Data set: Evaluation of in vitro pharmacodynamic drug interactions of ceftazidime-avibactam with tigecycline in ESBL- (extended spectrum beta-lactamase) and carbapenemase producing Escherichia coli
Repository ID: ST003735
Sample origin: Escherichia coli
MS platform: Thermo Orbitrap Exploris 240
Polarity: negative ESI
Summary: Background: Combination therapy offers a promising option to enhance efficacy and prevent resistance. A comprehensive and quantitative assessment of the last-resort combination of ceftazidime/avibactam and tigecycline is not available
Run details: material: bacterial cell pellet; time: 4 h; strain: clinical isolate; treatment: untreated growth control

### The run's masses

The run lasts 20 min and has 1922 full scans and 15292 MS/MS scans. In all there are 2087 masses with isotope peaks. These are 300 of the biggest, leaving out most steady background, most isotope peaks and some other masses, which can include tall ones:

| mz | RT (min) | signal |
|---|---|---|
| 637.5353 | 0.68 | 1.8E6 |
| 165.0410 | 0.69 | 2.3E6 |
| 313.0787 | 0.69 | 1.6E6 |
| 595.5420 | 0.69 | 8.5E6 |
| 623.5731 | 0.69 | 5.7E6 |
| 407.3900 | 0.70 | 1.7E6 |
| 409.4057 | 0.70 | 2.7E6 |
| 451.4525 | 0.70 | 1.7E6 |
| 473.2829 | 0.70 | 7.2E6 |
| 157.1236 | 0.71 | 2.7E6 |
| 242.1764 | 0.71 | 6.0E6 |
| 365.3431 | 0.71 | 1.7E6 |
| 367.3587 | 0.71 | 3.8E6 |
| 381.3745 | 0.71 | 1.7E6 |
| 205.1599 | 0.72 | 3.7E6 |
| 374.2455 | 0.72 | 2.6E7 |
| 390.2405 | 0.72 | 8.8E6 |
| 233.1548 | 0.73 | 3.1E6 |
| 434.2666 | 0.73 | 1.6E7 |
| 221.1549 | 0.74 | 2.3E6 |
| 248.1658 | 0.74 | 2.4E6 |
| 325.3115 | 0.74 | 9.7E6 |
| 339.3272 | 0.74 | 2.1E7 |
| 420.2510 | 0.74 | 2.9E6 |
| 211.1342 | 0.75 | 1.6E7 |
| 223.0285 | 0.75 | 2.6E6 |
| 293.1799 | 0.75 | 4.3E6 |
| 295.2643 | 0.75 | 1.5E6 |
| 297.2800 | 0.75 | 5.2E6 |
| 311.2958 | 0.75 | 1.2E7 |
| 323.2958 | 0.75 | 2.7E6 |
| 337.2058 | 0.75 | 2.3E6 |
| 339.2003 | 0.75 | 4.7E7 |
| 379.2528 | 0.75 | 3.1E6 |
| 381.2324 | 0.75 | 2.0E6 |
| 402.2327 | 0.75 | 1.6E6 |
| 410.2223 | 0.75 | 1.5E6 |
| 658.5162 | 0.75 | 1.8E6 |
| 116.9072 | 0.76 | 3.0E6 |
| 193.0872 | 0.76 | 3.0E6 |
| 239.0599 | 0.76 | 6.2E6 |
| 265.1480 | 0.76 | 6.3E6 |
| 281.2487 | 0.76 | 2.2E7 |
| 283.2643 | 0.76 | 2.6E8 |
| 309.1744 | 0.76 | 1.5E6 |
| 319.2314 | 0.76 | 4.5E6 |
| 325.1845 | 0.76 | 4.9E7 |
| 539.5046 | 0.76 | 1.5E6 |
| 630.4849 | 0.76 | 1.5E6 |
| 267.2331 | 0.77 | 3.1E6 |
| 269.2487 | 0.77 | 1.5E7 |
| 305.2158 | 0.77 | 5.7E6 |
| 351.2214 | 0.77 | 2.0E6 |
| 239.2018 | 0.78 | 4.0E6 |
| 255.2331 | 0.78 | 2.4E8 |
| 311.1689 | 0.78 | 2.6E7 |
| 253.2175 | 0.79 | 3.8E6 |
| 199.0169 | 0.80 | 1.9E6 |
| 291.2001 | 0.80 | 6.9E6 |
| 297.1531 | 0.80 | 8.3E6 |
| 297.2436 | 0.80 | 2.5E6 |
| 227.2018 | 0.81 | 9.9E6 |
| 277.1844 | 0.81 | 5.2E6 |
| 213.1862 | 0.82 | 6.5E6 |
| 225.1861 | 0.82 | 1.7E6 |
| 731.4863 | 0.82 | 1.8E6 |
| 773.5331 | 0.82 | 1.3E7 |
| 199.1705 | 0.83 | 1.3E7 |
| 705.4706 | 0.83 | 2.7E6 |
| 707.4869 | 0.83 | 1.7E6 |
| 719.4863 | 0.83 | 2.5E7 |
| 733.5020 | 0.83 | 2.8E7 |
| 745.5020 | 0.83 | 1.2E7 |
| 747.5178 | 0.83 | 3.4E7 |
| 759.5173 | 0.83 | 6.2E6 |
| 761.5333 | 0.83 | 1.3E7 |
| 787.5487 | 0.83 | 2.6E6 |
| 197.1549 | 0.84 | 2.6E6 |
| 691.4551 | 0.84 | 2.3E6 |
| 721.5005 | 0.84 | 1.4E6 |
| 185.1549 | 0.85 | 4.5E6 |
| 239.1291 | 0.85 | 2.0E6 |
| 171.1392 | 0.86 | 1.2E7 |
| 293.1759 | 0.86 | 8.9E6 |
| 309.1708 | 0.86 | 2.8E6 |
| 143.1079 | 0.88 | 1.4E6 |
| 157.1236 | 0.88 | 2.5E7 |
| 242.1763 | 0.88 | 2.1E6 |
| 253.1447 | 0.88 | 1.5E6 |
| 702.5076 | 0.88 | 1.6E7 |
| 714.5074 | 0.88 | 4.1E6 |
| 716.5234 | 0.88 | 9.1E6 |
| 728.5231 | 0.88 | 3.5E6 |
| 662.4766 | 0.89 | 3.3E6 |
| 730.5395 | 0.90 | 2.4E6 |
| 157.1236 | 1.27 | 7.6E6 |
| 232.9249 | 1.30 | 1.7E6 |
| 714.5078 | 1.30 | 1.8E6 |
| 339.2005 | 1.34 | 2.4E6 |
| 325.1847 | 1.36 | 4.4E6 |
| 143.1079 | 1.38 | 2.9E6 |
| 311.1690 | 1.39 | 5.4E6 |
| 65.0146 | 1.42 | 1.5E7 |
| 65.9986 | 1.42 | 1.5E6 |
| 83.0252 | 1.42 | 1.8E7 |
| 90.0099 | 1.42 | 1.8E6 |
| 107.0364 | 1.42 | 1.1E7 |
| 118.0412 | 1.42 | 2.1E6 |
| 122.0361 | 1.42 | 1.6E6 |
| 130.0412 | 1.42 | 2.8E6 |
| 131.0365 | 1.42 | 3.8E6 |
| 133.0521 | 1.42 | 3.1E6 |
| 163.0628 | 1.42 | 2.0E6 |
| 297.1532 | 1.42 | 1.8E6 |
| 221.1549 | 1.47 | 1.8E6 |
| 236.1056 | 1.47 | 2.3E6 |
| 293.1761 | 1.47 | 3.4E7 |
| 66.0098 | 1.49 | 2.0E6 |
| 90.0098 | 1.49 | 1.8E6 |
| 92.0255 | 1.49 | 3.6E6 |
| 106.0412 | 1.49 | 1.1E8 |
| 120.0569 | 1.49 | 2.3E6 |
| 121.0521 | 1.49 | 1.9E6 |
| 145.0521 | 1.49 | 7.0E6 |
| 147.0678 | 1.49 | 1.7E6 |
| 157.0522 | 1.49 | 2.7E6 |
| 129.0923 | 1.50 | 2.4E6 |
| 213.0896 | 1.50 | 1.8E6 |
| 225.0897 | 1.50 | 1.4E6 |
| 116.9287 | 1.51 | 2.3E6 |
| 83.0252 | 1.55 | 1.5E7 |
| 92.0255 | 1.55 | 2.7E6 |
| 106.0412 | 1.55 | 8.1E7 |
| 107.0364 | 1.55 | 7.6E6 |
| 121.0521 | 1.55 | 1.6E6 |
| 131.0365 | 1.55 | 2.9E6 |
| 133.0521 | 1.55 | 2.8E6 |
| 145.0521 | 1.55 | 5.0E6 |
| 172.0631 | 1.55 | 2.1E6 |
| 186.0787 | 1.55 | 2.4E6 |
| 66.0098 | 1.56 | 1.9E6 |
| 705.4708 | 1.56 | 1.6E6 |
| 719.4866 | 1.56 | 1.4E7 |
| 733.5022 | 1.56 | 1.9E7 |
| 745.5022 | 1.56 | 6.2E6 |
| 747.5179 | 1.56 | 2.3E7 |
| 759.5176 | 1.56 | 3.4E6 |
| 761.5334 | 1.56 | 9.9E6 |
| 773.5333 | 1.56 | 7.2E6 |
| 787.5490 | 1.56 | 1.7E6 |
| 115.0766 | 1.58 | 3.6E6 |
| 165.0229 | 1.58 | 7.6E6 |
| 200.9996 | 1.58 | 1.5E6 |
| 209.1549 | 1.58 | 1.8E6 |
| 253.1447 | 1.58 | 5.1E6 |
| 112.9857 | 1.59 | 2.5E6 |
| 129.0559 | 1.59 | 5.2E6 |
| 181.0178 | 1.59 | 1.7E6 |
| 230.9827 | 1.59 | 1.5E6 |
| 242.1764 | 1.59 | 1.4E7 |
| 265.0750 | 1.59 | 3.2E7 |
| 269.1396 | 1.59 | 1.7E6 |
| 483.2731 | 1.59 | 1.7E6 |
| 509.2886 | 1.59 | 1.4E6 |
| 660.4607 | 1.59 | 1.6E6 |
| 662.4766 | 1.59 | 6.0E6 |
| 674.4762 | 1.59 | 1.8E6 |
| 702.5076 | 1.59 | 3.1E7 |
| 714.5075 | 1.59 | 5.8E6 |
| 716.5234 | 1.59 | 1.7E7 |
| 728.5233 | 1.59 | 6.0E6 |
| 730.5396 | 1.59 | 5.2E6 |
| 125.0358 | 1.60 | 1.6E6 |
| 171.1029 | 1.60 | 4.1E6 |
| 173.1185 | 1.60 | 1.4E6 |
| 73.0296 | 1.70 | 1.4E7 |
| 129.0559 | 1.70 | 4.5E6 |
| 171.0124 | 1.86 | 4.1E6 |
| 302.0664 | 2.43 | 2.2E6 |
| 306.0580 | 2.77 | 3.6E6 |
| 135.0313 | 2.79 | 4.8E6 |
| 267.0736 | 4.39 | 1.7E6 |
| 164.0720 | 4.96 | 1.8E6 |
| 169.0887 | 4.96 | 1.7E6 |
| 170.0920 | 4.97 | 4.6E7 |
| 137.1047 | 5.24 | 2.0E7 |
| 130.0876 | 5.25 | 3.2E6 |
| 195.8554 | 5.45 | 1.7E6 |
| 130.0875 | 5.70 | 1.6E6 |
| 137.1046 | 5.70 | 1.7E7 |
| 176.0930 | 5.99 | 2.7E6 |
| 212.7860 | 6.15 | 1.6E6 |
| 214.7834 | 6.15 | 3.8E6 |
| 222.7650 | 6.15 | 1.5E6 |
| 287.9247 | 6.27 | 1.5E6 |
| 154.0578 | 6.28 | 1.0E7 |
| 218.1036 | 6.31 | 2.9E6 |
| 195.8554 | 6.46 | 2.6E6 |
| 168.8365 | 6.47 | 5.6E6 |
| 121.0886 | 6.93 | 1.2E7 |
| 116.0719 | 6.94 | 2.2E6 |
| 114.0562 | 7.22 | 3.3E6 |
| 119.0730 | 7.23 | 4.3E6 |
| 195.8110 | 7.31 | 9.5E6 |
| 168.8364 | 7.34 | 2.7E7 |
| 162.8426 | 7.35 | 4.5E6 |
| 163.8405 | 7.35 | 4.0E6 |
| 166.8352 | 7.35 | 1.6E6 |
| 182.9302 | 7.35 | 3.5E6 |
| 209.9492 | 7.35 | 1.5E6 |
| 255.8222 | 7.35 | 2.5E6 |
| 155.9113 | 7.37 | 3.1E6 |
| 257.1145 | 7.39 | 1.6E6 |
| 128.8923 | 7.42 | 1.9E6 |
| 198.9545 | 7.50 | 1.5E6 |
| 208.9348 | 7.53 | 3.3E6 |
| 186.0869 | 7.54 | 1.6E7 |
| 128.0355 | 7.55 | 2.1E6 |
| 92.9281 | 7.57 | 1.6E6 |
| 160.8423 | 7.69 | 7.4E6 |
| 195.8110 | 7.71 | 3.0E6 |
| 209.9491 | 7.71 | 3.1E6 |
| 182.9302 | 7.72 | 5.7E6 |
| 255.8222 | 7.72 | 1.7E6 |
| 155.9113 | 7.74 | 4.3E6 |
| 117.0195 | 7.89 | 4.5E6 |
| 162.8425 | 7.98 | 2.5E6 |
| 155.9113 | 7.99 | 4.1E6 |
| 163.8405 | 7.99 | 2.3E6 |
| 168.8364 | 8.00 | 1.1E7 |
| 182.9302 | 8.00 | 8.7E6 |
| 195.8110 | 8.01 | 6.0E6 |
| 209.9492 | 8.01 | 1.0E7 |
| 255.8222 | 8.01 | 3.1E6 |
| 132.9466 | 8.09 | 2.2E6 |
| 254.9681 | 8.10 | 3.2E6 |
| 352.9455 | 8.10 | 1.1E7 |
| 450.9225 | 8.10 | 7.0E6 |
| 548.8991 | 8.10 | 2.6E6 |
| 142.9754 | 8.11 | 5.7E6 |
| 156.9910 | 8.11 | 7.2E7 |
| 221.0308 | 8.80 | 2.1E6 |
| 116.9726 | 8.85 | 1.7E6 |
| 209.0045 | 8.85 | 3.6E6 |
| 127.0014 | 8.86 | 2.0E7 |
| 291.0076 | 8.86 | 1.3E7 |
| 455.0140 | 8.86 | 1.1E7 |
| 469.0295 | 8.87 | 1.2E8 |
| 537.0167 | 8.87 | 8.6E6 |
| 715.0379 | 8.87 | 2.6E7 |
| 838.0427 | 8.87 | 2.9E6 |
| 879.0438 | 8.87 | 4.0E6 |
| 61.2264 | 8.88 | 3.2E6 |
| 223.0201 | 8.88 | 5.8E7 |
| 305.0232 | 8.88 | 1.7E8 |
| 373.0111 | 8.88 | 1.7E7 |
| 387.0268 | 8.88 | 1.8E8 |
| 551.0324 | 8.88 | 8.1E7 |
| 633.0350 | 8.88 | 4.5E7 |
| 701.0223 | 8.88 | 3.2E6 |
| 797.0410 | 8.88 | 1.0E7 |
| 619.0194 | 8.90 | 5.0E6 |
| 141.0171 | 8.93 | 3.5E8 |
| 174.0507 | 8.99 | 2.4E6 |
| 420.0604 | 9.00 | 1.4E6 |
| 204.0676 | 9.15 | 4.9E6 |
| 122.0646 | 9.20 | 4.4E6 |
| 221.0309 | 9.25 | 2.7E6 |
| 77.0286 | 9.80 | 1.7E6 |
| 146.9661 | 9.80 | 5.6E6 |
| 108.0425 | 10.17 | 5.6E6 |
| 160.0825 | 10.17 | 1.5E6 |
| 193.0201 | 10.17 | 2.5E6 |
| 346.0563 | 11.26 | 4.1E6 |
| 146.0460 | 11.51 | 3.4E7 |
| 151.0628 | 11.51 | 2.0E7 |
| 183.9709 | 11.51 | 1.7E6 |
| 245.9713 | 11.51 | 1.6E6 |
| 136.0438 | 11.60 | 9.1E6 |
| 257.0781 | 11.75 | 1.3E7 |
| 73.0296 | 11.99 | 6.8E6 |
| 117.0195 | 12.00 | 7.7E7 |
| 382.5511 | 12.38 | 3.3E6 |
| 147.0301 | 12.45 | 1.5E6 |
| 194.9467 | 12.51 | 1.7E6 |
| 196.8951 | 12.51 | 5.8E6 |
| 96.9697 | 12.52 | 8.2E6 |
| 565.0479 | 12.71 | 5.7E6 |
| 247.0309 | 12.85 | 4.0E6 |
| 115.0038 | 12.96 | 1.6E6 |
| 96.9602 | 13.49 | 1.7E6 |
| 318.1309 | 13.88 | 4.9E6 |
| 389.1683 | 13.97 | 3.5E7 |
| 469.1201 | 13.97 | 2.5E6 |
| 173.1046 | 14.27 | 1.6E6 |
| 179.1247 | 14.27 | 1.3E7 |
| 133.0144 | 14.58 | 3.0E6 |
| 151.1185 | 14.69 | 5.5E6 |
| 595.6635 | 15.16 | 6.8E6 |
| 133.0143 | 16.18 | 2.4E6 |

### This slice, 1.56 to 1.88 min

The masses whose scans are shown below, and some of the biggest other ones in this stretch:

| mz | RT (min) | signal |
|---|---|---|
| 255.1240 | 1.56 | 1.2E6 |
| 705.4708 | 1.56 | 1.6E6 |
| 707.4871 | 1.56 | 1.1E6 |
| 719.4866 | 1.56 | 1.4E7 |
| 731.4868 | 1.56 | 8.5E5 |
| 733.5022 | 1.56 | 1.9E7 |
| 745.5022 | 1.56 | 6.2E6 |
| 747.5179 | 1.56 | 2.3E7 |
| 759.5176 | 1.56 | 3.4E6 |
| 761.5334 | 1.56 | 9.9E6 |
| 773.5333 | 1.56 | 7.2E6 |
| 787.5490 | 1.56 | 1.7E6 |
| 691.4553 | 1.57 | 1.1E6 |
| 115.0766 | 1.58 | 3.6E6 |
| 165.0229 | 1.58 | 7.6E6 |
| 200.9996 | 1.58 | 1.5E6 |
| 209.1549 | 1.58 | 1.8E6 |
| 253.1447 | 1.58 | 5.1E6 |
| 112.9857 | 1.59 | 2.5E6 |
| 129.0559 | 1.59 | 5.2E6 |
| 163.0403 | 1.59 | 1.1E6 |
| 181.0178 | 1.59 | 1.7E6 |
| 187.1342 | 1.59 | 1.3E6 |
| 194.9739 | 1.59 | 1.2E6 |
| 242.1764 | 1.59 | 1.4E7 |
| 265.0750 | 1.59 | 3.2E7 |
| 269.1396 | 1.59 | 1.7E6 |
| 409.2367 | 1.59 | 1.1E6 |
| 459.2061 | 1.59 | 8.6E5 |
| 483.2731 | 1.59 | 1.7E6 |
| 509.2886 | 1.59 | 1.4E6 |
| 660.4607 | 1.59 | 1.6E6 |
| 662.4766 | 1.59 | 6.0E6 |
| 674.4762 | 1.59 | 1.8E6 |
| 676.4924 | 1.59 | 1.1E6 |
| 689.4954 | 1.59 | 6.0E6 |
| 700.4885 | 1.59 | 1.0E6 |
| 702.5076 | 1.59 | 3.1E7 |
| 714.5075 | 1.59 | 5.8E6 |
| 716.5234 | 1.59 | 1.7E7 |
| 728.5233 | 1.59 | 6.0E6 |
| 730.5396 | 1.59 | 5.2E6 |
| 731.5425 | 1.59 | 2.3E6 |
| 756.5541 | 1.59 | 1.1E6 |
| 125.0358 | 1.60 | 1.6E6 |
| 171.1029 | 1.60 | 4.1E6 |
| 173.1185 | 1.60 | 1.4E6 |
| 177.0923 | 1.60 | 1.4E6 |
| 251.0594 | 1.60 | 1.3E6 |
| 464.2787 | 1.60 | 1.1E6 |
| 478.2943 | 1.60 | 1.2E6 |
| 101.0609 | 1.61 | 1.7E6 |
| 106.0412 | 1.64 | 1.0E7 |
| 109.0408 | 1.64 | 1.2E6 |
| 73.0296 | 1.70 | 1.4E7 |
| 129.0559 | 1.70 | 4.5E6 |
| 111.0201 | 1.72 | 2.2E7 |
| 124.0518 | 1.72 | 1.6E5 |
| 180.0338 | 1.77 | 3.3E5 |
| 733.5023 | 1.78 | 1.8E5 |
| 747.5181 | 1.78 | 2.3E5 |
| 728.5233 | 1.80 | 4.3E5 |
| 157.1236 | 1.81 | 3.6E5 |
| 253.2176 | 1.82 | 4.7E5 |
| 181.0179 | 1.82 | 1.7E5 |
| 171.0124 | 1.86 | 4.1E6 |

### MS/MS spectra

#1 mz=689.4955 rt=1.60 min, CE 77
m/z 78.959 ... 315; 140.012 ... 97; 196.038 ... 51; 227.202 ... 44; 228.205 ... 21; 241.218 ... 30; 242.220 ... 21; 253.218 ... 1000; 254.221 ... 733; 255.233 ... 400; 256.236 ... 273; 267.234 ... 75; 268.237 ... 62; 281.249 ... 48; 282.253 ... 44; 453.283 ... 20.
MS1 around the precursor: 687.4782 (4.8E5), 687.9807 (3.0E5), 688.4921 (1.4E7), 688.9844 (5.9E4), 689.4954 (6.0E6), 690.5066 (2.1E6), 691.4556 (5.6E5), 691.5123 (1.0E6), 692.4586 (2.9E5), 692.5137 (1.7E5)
Lipid PE 32:1 (C37H72NO8P, [M-H]-); chains and positions are not fixed. The selected precursor is its M+1 isotope peak.

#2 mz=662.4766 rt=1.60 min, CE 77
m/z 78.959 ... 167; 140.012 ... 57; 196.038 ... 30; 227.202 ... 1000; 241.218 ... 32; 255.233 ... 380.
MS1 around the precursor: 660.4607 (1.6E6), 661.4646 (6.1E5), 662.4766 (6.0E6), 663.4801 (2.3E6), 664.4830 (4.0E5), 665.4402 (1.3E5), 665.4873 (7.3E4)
PE 14:0_16:0, C35H70NO8P, [M-H]-; phosphatidylethanolamine by its class-specific fragments.

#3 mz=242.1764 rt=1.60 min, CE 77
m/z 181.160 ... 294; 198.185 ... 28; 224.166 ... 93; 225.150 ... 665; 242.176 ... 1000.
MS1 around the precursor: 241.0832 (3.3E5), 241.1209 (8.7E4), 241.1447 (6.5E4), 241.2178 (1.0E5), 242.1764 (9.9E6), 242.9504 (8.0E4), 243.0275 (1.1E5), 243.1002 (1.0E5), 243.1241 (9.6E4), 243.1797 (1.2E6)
Assigned product ions: 225.150 C13H21O3-, 224.166 C13H22NO2-, 181.160 C12H21O-. Likely formula C13H25NO3 ([M-H]-, ion C13H24NO3-). Likely class: Fatty Acyls.
Ranked candidates for C13H25NO3 [M-H]-: 13-amino-13-oxotridecanoic acid, NC(=O)CCCCCCCCCCCC(=O)O (in silico) (17%) | other (83%)

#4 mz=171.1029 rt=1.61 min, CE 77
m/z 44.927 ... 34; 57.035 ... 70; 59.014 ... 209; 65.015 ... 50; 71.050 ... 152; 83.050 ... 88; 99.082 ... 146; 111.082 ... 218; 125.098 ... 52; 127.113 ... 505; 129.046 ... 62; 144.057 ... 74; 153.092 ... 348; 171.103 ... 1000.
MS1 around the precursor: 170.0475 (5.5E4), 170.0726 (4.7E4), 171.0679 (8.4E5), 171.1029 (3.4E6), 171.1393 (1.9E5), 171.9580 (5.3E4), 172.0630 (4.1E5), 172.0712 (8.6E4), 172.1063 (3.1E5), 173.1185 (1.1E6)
Assigned product ions: 153.092 C9H13O2-, 127.113 C8H15O-, 111.082 C7H11O-. The ion is C9H15O3-.

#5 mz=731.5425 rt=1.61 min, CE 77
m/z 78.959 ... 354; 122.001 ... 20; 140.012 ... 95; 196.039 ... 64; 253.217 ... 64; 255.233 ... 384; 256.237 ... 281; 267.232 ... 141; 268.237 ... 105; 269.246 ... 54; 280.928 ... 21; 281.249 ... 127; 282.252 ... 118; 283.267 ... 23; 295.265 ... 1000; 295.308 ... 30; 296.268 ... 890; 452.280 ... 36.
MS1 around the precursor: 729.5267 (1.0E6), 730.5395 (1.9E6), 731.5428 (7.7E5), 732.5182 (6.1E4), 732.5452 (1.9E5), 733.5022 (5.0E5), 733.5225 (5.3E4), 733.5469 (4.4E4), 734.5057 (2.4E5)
Lipid PE 35:1 (C40H78NO8P, [M-H]-); chains and positions are not fixed. The selected precursor is its M+1 isotope peak.

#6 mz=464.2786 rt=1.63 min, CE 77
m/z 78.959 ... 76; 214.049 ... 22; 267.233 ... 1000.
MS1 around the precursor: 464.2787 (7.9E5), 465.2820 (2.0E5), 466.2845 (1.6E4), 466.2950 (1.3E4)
Peaks explained: 267.233 C17H31O2-, 78.959 O3P-. lysophosphatidylethanolamine; LPE 17:1; C22H44NO7P; [M-H]-.

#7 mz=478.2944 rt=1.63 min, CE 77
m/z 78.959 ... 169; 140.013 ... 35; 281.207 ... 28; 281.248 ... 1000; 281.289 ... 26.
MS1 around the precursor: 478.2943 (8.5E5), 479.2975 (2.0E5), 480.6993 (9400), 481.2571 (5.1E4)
Peaks explained: 281.248 C18H33O2-, 78.959 O3P-. Lipid: LPE 18:1 (C23H46NO7P, [M-H]-).

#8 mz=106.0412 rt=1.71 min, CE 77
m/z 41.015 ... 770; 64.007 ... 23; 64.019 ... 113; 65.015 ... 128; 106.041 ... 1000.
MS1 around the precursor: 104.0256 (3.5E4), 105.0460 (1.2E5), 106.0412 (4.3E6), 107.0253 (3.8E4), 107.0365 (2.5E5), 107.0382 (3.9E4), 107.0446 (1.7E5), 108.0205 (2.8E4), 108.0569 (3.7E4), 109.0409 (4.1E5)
Fragment formulas: 65.015 C3HN2-, 64.019 C4H2N-. Likely formula C5H5N3 ([M-H]-, ion C5H4N3-).
Ranked candidates for C5H5N3 [M-H]-: 5-ethynyl-1H-imidazol-2-amine, C#Cc1cnc(N)[nH]1 (11%) | CC(CC#N)=NC#N (in silico) (4%) | other (85%)

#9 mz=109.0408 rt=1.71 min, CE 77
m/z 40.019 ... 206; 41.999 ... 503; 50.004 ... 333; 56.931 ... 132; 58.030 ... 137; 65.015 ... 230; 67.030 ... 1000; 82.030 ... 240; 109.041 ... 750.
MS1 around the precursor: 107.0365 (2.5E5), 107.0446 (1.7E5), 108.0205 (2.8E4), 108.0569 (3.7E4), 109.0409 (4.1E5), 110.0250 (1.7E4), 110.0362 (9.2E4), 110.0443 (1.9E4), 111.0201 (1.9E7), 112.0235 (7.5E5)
Fragment formulas: 67.030 C3H3N2-, 50.004 C3N-, 41.999 CNO-. Likely formula C5H6N2O ([M-H]-, ion C5H5N2O-).
Ranked candidates for C5H6N2O [M-H]-: N-[(Z)-2-cyanoethenyl]acetamide, CC(=O)NC=CC#N (31%) | N-(1-cyanoethenyl)acetamide, C=C(C#N)NC(C)=O (8%) | other (61%)

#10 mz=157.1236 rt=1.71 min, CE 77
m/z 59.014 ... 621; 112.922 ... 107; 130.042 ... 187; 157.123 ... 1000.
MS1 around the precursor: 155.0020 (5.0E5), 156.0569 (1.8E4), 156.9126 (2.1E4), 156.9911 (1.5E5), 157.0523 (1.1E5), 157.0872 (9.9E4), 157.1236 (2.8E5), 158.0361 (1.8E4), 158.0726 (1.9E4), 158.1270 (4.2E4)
Likely formula C9H18O2 ([M-H]-, ion C9H17O2-).
Ranked candidates for C9H18O2 [M-H]-: 3,5,5-trimethyl-hexanoic acid, CC(CC(=O)O)CC(C)(C)C (33%) | Heptyl acetate, CCCCCCCOC(C)=O (3%) | other (64%)

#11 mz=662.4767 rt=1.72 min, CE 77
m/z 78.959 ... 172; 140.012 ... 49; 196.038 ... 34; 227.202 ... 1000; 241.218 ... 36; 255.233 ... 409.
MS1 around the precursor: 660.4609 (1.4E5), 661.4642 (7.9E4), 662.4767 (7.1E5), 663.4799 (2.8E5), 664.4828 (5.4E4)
Fragments: 255.233 C16H31O2-, 227.202 C14H27O2-, 140.012 C2H7NO4P-, 78.959 O3P-. Level 3: PE 14:0_16:0 | C35H70NO8P | [M-H]-.

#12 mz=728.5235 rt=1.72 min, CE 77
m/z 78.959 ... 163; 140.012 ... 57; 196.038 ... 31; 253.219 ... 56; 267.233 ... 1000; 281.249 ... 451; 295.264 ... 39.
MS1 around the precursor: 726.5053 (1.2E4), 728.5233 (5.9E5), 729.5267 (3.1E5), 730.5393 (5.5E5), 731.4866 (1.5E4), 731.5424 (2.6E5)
Assigned product ions: 281.249 C18H33O2-, 267.233 C17H31O2-, 253.219 C16H29O2-, 140.012 C2H7NO4P-, 78.959 O3P-. Lipid: PE 17:1_18:1 (C40H76NO8P, [M-H]-).

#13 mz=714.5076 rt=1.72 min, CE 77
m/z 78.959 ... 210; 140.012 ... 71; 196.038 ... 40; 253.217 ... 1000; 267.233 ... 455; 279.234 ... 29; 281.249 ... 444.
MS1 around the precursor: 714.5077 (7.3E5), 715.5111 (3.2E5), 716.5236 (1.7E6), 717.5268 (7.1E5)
Peaks explained: 281.249 C18H33O2-, 267.233 C17H31O2-, 253.217 C16H29O2-, 78.959 O3P-. Lipid: PE 34:2 (C39H74NO8P, [M-H]-).

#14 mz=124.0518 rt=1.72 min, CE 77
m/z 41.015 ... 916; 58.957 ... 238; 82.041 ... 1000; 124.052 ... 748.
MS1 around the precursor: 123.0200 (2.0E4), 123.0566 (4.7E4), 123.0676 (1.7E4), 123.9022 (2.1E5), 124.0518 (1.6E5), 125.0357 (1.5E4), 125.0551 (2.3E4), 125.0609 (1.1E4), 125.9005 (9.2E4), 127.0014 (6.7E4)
Likely formula C5H7N3O ([M-H]-, ion C5H6N3O-).

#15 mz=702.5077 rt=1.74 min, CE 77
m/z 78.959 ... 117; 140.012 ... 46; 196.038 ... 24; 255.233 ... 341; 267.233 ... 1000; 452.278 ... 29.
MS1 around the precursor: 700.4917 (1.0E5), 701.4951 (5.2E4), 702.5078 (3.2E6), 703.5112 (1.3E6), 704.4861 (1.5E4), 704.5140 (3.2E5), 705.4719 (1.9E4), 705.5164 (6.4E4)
Fragments are those of a phosphatidylethanolamine. Mass fits PE 16:0_17:1, C38H74NO8P, as [M-H]-.

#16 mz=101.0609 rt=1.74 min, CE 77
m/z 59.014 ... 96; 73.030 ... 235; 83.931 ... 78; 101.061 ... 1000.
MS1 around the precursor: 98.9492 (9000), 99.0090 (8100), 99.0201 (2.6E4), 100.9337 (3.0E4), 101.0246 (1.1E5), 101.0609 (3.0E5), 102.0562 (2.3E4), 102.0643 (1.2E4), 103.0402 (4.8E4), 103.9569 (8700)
Likely formula C5H10O2 ([M-H]-, ion C5H9O2-).
Ranked candidates for C5H10O2 [M-H]-: 2-methylbutanoate, CCC(C)C(=O)O (34%) | Pivalic acid, CC(C)(C)C(=O)O (9%) | Ethyl propionate, CCOC(=O)CC (6%) | other (51%)

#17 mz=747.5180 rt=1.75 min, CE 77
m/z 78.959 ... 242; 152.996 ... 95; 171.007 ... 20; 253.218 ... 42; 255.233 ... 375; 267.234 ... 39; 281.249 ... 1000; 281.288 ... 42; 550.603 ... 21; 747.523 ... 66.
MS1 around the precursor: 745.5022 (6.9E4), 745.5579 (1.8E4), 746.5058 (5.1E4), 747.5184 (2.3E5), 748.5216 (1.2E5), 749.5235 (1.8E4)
Assigned product ions: 281.249 C18H33O2-, 255.233 C16H31O2-, 152.996 C3H6O5P-, 78.959 O3P-. PG 16:0_18:1, C40H77O10P, [M-H]-; phosphatidylglycerol (or its isomer BMP) by its class-specific fragments.

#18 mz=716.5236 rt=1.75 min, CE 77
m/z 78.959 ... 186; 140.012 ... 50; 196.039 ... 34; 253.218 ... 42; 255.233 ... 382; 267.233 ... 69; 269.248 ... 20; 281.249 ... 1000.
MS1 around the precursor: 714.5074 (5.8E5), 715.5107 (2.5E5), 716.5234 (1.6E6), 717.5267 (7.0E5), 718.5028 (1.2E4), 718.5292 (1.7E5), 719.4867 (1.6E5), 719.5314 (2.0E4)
Fragments are those of a phosphatidylethanolamine. Mass fits PE 16:0_18:1, C39H76NO8P, as [M-H]-.

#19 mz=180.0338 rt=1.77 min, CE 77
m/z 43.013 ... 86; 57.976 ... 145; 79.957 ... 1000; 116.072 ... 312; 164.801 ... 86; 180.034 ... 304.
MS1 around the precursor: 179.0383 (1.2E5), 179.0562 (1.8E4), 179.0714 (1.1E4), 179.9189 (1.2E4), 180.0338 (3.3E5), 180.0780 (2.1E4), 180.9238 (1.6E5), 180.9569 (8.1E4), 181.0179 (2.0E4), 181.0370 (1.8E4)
Assigned product ions: 116.072 C5H10NO2-, 57.976 CNS-. Likely formula C5H11NO4S ([M-H]-, ion C5H10NO4S-).
Ranked candidates for C5H11NO4S [M-H]-: diethylamino(oxo)methanesulfonic acid, CCN(CC)C(=O)S(=O)(=O)O (16%) | CC(C)C(N)C(=O)S(=O)(=O)O (in silico) (8%) | Acamprosate, CC(=O)NCCCS(=O)(=O)O (7%) | other (69%)

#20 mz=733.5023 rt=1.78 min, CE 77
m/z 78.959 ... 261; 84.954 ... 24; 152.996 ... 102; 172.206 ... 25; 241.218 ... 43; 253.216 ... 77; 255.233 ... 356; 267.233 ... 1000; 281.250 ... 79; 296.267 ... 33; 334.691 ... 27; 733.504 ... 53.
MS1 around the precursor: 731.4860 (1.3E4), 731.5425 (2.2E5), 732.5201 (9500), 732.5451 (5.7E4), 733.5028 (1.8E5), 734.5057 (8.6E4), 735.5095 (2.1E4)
Fragments: 281.250 C18H33O2-, 267.233 C17H31O2-, 255.233 C16H31O2-, 241.218 C15H29O2-, 152.996 C3H6O5P-, 78.959 O3P-. Fragments are those of a phosphatidylglycerol (or its isomer BMP). Mass fits PG 16:0_17:1, C39H75O10P, as [M-H]-.

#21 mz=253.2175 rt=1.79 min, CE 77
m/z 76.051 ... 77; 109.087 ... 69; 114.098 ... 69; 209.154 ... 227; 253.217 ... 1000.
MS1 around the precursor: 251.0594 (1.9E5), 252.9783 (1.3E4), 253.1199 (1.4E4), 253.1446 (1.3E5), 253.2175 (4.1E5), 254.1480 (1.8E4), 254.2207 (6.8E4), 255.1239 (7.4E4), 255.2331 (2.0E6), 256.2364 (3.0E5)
The ion is C16H29O2-. Possibly formed in the source.

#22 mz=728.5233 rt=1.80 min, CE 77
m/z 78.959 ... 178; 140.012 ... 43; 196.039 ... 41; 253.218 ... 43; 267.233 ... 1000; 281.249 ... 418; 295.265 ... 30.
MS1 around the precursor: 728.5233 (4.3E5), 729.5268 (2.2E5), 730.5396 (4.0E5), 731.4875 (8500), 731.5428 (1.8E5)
Fragment formulas: 281.249 C18H33O2-, 267.233 C17H31O2-. PE 17:1_18:1, C40H76NO8P, [M-H]-; phosphatidylethanolamine by its class-specific fragments.

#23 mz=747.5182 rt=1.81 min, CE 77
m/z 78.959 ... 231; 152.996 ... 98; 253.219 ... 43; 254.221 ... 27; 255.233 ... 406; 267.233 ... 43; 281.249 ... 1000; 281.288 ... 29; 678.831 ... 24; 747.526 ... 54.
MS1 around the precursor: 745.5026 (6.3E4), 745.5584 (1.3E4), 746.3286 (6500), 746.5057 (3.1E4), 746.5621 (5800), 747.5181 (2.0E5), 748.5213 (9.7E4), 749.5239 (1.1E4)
Fragment formulas: 281.249 C18H33O2-, 255.233 C16H31O2-, 152.996 C3H6O5P-, 78.959 O3P-. Fragments are those of a phosphatidylglycerol (or its isomer BMP). Mass fits PG 16:0_18:1, C40H77O10P, as [M-H]-.

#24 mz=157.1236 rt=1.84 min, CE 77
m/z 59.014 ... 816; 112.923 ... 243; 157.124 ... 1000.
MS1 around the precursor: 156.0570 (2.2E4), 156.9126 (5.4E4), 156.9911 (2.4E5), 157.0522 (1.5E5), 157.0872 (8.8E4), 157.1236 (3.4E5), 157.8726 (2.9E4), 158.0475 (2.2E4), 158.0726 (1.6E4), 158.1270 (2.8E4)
Likely formula C9H18O2 ([M-H]-, ion C9H17O2-).
Ranked candidates for C9H18O2 [M-H]-: 3-ethyl-3,4-dimethylpentanoic acid, CCC(C)(CC(=O)O)C(C)C (4%) | 3,5,5-trimethyl-hexanoic acid, CC(CC(=O)O)CC(C)(C)C (4%) | Heptyl acetate, CCCCCCCOC(C)=O (4%) | other (88%)

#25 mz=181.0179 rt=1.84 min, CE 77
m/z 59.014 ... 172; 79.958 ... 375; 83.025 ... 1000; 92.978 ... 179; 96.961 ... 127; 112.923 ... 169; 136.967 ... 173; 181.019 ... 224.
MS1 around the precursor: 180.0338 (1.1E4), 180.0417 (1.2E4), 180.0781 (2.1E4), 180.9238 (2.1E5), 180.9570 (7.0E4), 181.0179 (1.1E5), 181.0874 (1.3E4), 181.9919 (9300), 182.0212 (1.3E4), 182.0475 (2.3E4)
Formula: undetermined. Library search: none. The spectrum may be mixed.

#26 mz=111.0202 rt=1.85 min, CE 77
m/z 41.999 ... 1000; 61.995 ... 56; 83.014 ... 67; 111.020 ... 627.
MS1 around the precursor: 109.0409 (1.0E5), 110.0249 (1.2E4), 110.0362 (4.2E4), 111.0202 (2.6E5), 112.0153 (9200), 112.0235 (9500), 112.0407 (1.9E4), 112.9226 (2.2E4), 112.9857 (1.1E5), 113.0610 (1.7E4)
The ion is C4H3N2O2-.

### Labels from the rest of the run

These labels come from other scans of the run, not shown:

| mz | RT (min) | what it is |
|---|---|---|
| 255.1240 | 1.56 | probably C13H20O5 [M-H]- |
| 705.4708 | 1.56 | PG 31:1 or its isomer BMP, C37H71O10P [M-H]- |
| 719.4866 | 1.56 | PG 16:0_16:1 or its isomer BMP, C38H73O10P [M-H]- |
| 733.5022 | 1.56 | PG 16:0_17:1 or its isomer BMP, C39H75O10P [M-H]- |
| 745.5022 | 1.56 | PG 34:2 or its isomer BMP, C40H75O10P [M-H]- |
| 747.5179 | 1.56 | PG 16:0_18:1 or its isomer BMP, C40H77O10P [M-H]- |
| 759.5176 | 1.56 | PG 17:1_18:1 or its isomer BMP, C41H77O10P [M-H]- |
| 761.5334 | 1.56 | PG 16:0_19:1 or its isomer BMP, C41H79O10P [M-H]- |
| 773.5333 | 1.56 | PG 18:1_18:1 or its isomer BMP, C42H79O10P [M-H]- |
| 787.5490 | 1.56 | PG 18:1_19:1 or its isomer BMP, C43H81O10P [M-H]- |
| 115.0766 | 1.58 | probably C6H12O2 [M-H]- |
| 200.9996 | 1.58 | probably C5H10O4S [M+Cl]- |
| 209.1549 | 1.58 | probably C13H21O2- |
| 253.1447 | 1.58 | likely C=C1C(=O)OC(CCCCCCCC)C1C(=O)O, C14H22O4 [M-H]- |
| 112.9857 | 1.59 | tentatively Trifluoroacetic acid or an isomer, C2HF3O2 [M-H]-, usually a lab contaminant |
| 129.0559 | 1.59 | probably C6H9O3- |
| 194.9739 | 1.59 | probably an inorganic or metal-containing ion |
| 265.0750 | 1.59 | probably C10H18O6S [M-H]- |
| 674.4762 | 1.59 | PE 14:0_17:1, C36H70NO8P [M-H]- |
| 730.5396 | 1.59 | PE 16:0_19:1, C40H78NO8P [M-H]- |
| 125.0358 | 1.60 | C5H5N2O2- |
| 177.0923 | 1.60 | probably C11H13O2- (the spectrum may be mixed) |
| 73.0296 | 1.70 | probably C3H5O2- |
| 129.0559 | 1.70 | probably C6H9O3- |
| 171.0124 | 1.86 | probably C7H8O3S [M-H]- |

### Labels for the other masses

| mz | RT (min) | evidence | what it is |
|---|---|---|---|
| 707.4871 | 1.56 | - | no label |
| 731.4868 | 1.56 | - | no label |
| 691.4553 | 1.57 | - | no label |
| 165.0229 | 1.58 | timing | probably [M-H]- of the molecule that gives 200.9996 (C5H10O4S) |
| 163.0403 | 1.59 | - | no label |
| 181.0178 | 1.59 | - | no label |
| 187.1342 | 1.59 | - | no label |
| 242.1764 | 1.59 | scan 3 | probably C13H25NO3 [M-H]- |
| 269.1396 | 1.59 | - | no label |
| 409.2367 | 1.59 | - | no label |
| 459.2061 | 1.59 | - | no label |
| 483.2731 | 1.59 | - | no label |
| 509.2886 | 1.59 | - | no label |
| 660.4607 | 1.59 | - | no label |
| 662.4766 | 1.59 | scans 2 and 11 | PE 14:0_16:0, C35H70NO8P [M-H]- |
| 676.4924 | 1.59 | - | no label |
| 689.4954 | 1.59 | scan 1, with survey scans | probably an isotope peak of 688.4921 |
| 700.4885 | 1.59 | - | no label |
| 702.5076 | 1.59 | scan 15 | PE 16:0_17:1, C38H74NO8P [M-H]- |
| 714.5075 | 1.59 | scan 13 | PE 34:2, C39H74NO8P [M-H]- |
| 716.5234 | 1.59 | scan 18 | PE 16:0_18:1, C39H76NO8P [M-H]- |
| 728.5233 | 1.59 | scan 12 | PE 17:1_18:1, C40H76NO8P [M-H]- |
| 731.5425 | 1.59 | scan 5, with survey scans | probably an isotope peak of 730.5396 |
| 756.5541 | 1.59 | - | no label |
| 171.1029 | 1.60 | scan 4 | C9H15O3- |
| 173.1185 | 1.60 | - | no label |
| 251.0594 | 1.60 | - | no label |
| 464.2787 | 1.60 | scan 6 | LPE 17:1, C22H44NO7P [M-H]- |
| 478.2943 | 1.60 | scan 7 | LPE 18:1, C23H46NO7P [M-H]- |
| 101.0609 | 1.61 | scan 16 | probably C5H10O2 [M-H]- |
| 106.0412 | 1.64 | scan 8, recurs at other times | probably C5H5N3 [M-H]- (perhaps background, or a peak's tail) |
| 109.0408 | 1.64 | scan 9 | probably C5H6N2O [M-H]- |
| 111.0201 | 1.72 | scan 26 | C4H3N2O2- |
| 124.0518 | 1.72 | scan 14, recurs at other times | probably C5H7N3O [M-H]- (perhaps background, or a peak's tail) |
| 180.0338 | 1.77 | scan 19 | probably C5H11NO4S [M-H]- |
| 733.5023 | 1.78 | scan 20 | PG 16:0_17:1 or its isomer BMP, C39H75O10P [M-H]- |
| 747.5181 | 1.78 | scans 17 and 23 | PG 16:0_18:1 or its isomer BMP, C40H77O10P [M-H]- |
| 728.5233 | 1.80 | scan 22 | PE 17:1_18:1, C40H76NO8P [M-H]- |
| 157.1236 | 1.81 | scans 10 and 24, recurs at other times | probably C9H18O2 [M-H]- (perhaps background, or a peak's tail) |
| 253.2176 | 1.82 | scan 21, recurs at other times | C16H29O2- (perhaps background, or a peak's tail) |
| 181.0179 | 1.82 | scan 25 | no label |

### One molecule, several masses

- At 1.58 min, 2 masses probably come from one molecule, C5H10O4S: 200.9996 [M+Cl]- and 165.0229 [M-H]-.